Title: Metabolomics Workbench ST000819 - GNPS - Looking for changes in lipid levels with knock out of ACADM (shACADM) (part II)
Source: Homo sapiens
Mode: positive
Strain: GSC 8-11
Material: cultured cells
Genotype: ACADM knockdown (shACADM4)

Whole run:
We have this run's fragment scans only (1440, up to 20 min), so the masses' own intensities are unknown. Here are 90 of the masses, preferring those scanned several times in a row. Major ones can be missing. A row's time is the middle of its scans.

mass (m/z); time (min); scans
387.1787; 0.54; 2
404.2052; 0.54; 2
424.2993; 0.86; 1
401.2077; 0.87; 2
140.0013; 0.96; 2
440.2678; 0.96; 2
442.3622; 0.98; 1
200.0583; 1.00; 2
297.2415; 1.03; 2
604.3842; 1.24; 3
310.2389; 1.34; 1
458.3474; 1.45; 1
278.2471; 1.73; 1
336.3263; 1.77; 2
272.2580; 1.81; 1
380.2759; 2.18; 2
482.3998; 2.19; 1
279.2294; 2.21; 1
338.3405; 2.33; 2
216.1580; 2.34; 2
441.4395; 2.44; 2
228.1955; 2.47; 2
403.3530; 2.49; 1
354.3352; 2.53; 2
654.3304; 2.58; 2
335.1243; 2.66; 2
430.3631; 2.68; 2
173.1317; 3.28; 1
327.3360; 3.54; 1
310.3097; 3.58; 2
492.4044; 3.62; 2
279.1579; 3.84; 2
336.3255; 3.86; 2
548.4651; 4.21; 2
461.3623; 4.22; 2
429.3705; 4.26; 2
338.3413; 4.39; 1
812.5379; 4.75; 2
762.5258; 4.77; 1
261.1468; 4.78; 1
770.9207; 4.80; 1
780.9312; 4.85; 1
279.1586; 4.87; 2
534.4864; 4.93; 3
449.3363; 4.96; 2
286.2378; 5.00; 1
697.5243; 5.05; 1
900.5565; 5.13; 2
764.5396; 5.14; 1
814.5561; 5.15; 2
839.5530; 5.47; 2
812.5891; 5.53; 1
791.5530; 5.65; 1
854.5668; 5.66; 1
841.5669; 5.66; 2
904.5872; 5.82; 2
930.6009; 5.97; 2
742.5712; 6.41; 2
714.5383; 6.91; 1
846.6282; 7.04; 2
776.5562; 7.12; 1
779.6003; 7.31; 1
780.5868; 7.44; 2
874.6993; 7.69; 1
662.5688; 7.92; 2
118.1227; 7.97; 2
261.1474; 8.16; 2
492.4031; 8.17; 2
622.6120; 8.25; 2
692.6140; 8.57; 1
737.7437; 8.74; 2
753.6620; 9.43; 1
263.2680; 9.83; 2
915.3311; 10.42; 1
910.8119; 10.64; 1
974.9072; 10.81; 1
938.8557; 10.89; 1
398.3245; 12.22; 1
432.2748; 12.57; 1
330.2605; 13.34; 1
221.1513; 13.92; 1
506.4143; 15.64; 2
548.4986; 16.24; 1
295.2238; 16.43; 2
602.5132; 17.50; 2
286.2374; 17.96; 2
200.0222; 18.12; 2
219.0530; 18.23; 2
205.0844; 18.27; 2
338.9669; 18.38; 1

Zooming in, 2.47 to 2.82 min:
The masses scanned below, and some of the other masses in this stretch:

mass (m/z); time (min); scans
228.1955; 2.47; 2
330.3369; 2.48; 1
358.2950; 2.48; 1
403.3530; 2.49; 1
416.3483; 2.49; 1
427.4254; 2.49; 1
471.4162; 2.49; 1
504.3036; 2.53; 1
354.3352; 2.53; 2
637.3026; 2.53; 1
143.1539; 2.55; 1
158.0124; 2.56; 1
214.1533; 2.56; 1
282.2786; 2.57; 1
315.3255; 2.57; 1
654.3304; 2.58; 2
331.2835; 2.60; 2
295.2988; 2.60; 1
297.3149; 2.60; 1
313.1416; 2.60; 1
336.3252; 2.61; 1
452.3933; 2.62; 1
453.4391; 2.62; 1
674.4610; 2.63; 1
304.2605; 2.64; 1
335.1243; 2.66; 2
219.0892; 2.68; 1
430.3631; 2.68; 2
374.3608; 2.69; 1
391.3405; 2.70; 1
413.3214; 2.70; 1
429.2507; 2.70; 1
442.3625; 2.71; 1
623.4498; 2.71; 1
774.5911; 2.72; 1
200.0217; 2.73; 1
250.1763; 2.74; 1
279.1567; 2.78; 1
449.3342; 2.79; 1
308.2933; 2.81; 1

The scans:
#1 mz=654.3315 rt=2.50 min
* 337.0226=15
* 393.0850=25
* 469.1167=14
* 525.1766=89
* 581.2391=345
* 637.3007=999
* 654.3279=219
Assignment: [M+NH4]+ of C33H50O8P2; best candidate, uncertain: CC(C)(C)c1ccc(OP2(=O)OCC3(CO2)COP(=O)(Oc2ccc(C(C)(C)C)cc2C(C)(C)C)OC3)c(C(C)(C)C)c1. Estimated probability 0.63.
Fragment ions: 525.1766 C25H35O8P2+; 581.2391 C29H43O8P2+ (C4H11N lost); 637.3007 C33H51O8P2+ (NH3 lost); 654.3279 C33H54NO8P2+ precursor
Possible structures for C33H50O8P2 [M+NH4]+ (probability): 0.63 CC(C)(C)c1ccc(OP2(=O)OCC3(CO2)COP(=O)(Oc2ccc(C(C)(C)C)cc2C(C)(C)C)OC3)c(C(C)(C)C)c1; 0.37 none of these

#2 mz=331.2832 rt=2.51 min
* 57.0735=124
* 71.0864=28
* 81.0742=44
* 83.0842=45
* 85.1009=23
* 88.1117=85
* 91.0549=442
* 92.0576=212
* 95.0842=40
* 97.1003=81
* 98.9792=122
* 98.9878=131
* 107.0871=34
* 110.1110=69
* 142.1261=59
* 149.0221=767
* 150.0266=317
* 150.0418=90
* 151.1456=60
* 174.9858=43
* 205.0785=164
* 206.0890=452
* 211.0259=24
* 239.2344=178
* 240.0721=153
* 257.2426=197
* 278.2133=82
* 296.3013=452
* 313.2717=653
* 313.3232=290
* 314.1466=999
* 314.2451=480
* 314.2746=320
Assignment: Composition C19H39O4+; not identified further.

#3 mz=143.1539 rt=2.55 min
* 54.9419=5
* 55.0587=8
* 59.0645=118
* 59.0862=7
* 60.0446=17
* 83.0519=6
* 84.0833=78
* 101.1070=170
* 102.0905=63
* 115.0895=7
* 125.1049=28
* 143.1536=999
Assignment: Ion C8H19N2+, likely [M+H]+ of C8H18N2; structure open.

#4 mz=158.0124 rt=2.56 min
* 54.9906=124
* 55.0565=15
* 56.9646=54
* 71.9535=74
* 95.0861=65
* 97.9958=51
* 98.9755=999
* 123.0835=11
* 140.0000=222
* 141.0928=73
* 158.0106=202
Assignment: Likely inorganic or metal-containing ion. Estimated probability 0.80.

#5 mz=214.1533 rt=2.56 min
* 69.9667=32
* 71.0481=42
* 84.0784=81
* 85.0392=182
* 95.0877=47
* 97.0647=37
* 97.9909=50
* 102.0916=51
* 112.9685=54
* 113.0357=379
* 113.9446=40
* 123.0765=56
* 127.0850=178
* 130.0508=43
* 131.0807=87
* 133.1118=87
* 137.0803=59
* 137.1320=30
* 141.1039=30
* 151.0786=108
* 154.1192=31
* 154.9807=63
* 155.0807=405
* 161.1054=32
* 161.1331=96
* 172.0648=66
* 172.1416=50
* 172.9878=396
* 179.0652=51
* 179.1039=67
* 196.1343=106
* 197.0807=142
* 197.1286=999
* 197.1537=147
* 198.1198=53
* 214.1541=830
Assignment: Tentative composition C10H20N3O2+. A better scan would help confirm this. Estimated probability 0.84.
Fragment ions: 71.0481 C4H7O+; 85.0392 C3H5N2O+; 102.0916 C5H12NO+; 131.0807 C5H11N2O2+ (C5H9N lost); 155.0807 C7H11N2O2+ (C3H9N lost); 197.1286 C10H17N2O2+ (NH3 lost); 214.1541 C10H20N3O2+ precursor

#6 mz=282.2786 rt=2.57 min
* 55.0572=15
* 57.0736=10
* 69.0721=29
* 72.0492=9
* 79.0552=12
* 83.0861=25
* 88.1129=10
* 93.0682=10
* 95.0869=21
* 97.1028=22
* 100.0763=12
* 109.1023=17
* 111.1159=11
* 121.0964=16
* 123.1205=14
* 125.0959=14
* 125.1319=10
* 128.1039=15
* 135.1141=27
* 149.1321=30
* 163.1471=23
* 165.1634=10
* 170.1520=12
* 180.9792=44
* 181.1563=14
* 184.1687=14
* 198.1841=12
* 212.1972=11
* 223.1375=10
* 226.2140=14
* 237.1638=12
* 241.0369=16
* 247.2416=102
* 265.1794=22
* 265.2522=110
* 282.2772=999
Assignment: A weak lead: FA 18:1 amide, C18H35NO, [M+H]+.

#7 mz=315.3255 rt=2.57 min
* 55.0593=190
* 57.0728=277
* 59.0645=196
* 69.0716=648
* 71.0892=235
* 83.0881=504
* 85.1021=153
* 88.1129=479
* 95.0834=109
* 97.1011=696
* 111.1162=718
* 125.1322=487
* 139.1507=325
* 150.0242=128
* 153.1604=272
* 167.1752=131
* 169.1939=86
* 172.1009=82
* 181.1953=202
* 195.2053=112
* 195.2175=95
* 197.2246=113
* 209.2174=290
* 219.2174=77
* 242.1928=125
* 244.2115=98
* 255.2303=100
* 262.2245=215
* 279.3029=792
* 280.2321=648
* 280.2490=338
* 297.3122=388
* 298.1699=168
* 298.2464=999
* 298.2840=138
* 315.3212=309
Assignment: Ion C20H43O2+, likely [M+H]+ of C20H42O2; structure open.

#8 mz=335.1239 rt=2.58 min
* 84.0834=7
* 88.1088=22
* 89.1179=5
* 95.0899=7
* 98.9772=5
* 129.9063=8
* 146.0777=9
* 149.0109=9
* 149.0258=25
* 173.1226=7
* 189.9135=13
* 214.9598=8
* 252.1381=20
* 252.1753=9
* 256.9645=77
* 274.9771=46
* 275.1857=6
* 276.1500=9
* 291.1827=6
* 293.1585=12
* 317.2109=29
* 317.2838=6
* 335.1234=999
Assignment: Composition C19H20NaO4+; not identified further. This ion alone may not settle the call.

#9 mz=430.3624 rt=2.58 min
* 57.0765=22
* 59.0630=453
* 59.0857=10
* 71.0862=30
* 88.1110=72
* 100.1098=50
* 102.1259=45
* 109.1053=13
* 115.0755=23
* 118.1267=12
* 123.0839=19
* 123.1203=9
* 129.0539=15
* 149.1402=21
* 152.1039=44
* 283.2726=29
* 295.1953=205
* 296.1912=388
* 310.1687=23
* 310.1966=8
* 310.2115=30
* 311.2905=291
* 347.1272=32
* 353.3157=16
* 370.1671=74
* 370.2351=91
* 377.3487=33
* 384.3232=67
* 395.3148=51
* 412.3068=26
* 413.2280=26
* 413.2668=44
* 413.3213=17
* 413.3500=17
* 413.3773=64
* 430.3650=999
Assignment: Neutral losses: C2H6O to 384.3232. Low-mass fragments fit 115.0755 C6H11O2+, 88.1110 C5H14N+, 71.0862 C5H11+.

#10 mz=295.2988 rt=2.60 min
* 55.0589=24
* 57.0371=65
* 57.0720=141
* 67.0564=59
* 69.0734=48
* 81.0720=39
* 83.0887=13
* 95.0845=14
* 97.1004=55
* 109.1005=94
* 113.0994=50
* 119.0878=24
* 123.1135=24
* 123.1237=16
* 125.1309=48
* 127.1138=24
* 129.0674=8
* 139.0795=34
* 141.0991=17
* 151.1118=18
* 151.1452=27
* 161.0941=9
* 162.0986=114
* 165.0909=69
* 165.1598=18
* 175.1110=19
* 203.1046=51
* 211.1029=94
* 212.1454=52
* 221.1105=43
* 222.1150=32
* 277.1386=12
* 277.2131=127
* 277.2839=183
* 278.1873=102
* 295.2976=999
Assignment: Tentative composition C20H39O+.

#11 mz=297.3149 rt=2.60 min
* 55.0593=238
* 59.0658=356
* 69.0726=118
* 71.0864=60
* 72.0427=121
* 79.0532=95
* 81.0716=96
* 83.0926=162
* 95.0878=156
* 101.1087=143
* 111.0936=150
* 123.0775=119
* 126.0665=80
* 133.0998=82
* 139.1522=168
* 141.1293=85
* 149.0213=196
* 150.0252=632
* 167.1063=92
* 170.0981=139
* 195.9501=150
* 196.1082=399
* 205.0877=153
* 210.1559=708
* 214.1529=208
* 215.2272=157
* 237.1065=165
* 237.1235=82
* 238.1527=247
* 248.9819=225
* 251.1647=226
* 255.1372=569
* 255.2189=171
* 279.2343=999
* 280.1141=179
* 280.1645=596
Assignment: Tentative composition C20H41O+. This ion alone may not settle the call.

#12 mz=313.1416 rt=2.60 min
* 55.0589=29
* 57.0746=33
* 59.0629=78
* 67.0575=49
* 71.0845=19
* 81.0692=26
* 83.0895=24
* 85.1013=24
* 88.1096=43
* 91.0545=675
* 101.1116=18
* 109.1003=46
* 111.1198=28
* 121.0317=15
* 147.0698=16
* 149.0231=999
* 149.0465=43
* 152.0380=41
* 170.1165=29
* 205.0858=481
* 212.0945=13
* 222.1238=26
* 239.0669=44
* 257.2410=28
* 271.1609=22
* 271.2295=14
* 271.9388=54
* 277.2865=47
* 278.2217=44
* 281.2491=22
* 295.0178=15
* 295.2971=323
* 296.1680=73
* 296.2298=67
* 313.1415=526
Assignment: Tentative composition C19H21O4+. The call may need more than this one scan. Estimated probability 0.55.
Fragment ions: 91.0545 C7H7+; 109.1003 C8H13+; 149.0231 C8H5O3+; 205.0858 C12H13O3+; 313.1415 C19H21O4+ precursor
Possible structures for C19H20O4 [M+H]+ (probability): 0.40 Benzyl butyl phthalate, CCCCOC(=O)c1ccccc1C(=O)OCc1ccccc1; 0.60 none of these

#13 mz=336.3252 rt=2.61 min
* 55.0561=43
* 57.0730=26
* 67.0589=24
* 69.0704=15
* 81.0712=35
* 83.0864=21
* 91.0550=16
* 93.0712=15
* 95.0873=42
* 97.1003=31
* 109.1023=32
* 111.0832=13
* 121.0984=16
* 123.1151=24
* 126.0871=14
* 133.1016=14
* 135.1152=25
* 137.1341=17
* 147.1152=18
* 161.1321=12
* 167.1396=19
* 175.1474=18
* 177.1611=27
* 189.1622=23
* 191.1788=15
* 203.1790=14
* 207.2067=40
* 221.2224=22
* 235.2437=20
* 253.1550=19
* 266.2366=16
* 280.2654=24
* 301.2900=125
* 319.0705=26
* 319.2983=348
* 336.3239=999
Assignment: Tentative composition C22H42NO+. A better scan would help confirm this. Estimated probability 0.80.
Fragment ions: 69.0704 C5H9+; 91.0550 C7H7+; 97.1003 C7H13+; 133.1016 C10H13+; 175.1474 C13H19+; 191.1788 C14H23+; 301.2900 C22H37+ (H2O + NH3 lost); 319.2983 C22H39O+ (NH3 lost); 336.3239 C22H42NO+ precursor

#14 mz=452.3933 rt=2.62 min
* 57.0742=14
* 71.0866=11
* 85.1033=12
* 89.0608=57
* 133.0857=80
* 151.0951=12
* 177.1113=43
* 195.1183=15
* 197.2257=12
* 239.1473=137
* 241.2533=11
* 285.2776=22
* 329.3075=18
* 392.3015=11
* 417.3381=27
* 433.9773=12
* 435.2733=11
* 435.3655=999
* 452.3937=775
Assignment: Tentatively CCCCCCCCCCCCCCOCCOCCOCCOCCOCCO or a related isomer (C24H50O6, [M+NH4]+). Estimated probability 0.64. Likely class: Organooxygen compounds.
Fragment ions: 239.1473 C10H23O6+; 435.3655 C24H51O6+ (NH3 lost); 452.3937 C24H54NO6+ precursor

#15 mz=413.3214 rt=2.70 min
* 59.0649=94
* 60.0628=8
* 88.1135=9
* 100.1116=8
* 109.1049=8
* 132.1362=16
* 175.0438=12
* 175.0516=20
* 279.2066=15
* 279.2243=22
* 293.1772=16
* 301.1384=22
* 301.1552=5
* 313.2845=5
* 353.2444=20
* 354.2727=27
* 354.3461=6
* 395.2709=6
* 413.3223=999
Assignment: Tentative composition C22H46NaO5+. This ion alone may not settle the call.

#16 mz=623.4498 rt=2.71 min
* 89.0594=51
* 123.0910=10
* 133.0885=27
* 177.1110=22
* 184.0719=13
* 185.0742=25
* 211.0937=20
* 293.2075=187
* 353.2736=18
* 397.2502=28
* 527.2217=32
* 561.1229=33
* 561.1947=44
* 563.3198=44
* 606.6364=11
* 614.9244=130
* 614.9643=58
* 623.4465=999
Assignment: Low-mass fragments fit 123.0910 C7H11N2+, 89.0594 C4H9O2+.

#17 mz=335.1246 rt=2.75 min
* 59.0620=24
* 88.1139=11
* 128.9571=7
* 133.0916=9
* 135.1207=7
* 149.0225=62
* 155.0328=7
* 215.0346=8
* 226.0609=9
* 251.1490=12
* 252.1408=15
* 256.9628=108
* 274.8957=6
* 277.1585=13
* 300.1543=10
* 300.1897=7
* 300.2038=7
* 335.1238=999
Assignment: Composition C19H20NaO4+; not identified further. This ion alone may not settle the call.

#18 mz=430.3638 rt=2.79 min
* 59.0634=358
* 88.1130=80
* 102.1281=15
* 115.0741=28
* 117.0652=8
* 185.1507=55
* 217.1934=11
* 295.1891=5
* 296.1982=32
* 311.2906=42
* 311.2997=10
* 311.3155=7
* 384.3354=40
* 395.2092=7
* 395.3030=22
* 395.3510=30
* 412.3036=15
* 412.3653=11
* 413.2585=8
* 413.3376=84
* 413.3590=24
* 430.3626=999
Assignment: Neutral losses: NH3 to 413.3376. Low-mass fragments fit 88.1130 C5H14N+.

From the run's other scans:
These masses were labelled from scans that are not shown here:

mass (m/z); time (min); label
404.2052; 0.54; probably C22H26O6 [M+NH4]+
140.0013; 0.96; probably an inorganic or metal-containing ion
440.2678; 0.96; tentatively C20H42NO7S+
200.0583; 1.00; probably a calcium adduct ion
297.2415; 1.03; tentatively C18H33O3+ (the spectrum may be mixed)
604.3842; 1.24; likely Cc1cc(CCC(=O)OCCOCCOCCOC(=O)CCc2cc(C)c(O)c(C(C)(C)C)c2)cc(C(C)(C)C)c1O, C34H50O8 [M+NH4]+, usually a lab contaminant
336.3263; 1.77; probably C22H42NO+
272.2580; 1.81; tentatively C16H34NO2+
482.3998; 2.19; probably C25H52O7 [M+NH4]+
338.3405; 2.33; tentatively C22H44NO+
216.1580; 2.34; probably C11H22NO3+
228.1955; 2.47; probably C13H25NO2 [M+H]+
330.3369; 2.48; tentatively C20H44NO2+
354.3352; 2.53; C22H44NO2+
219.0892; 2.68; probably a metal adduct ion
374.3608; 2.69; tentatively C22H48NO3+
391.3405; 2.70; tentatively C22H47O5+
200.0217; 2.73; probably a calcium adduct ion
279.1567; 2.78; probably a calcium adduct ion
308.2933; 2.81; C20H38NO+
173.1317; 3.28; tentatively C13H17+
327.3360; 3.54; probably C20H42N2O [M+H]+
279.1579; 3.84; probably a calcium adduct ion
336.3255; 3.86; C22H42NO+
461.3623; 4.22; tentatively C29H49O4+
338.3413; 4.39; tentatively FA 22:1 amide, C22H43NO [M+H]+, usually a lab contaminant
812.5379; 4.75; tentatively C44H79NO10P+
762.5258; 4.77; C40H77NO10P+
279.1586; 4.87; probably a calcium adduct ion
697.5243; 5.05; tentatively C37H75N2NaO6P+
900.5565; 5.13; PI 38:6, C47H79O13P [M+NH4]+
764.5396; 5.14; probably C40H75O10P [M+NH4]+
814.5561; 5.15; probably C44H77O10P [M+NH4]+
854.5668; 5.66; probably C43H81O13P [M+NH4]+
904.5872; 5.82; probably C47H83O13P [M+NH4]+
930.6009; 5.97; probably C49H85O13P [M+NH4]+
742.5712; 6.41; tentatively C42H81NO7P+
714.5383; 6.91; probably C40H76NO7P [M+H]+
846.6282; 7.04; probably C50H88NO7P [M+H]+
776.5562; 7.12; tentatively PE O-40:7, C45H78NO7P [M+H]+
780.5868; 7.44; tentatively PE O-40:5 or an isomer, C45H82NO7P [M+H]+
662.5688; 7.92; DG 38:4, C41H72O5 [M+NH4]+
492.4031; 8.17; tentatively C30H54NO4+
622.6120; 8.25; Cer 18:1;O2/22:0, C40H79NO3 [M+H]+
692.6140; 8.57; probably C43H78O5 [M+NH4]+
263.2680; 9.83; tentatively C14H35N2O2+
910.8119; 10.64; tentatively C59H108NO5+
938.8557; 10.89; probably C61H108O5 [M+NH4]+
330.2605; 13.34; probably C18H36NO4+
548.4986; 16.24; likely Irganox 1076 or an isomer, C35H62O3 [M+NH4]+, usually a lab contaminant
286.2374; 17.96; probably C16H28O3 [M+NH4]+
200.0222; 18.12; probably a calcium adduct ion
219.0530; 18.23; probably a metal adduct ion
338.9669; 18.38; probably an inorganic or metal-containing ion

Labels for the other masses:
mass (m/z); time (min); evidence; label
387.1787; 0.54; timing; probably [M+H]+ of the molecule that gives 404.2052 (C22H26O6)
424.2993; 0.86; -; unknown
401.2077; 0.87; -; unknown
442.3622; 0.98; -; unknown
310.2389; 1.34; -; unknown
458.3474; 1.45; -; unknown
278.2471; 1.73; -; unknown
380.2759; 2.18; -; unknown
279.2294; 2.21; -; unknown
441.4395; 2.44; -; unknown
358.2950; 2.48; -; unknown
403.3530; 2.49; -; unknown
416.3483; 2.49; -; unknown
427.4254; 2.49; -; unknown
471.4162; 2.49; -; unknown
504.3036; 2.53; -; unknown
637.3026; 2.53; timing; probably [M+H]+ of the molecule that gives 654.3304 (C33H50O8P2), usually a lab contaminant
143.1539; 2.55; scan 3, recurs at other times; probably C8H18N2 [M+H]+ (perhaps background, or a peak's tail)
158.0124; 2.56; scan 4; probably an inorganic or metal-containing ion
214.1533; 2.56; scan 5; tentatively C10H20N3O2+
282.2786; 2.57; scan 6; tentatively FA 18:1 amide, C18H35NO [M+H]+, usually a lab contaminant
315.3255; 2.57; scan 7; probably C20H42O2 [M+H]+
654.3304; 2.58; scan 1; tentatively CC(C)(C)c1ccc(OP2(=O)OCC3(CO2)COP(=O)(Oc2ccc(C(C)(C)C)cc2C(C)(C)C)OC3)c(C(C)(C)C)c1, C33H50O8P2 [M+NH4]+, usually a lab contaminant
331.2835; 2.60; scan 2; probably C19H39O4+
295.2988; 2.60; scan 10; tentatively C20H39O+
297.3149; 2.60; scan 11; tentatively C20H41O+
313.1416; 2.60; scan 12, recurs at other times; tentatively C19H21O4+ (perhaps background, or a peak's tail)
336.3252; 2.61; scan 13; tentatively C22H42NO+
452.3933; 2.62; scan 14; tentatively CCCCCCCCCCCCCCOCCOCCOCCOCCOCCO or an isomer, C24H50O6 [M+NH4]+, usually a lab contaminant
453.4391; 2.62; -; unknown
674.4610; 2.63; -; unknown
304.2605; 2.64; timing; probably [M+Na]+ of the molecule that gives 282.2786 (tentatively FA 18:1 amide), usually a lab contaminant
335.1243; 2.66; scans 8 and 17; probably C19H20NaO4+
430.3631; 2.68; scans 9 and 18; unknown
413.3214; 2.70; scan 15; tentatively C22H46NaO5+
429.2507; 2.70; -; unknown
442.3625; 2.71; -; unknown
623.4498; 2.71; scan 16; unknown
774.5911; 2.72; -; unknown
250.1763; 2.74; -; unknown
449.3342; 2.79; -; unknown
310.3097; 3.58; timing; probably [M+H-NH3]+ of the molecule that gives 327.3360 (C20H42N2O)
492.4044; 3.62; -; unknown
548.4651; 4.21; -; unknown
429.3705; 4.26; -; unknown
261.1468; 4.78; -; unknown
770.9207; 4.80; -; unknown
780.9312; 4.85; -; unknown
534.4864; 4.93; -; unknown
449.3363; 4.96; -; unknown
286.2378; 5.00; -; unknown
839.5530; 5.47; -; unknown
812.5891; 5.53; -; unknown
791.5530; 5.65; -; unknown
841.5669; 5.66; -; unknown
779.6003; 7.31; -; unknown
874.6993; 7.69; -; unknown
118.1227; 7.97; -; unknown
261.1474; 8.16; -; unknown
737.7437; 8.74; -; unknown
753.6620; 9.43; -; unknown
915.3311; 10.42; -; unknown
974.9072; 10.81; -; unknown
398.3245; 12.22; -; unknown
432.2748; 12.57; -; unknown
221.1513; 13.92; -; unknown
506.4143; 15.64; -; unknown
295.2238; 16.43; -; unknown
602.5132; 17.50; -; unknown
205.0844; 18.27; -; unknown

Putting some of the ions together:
- At 0.54 min, 2 masses probably come from one molecule, C22H26O6: 404.2052 [M+NH4]+ and 387.1787 [M+H]+.
- At 2.57 min, 2 masses probably come from one molecule, tentatively FA 18:1 amide (C18H35NO), usually a lab contaminant: 282.2786 [M+H]+ and 304.2605 [M+Na]+.
- At 2.58 min, 2 masses probably come from one molecule, tentatively CC(C)(C)c1ccc(OP2(=O)OCC3(CO2)COP(=O)(Oc2ccc(C(C)(C)C)cc2C(C)(C)C)OC3)c(C(C)(C)C)c1 (C33H50O8P2), usually a lab contaminant: 654.3304 [M+NH4]+ and 637.3026 [M+H]+.
- At 3.54 min, 2 masses probably come from one molecule, C20H42N2O: 327.3360 [M+H]+ and 310.3097 [M+H-NH3]+.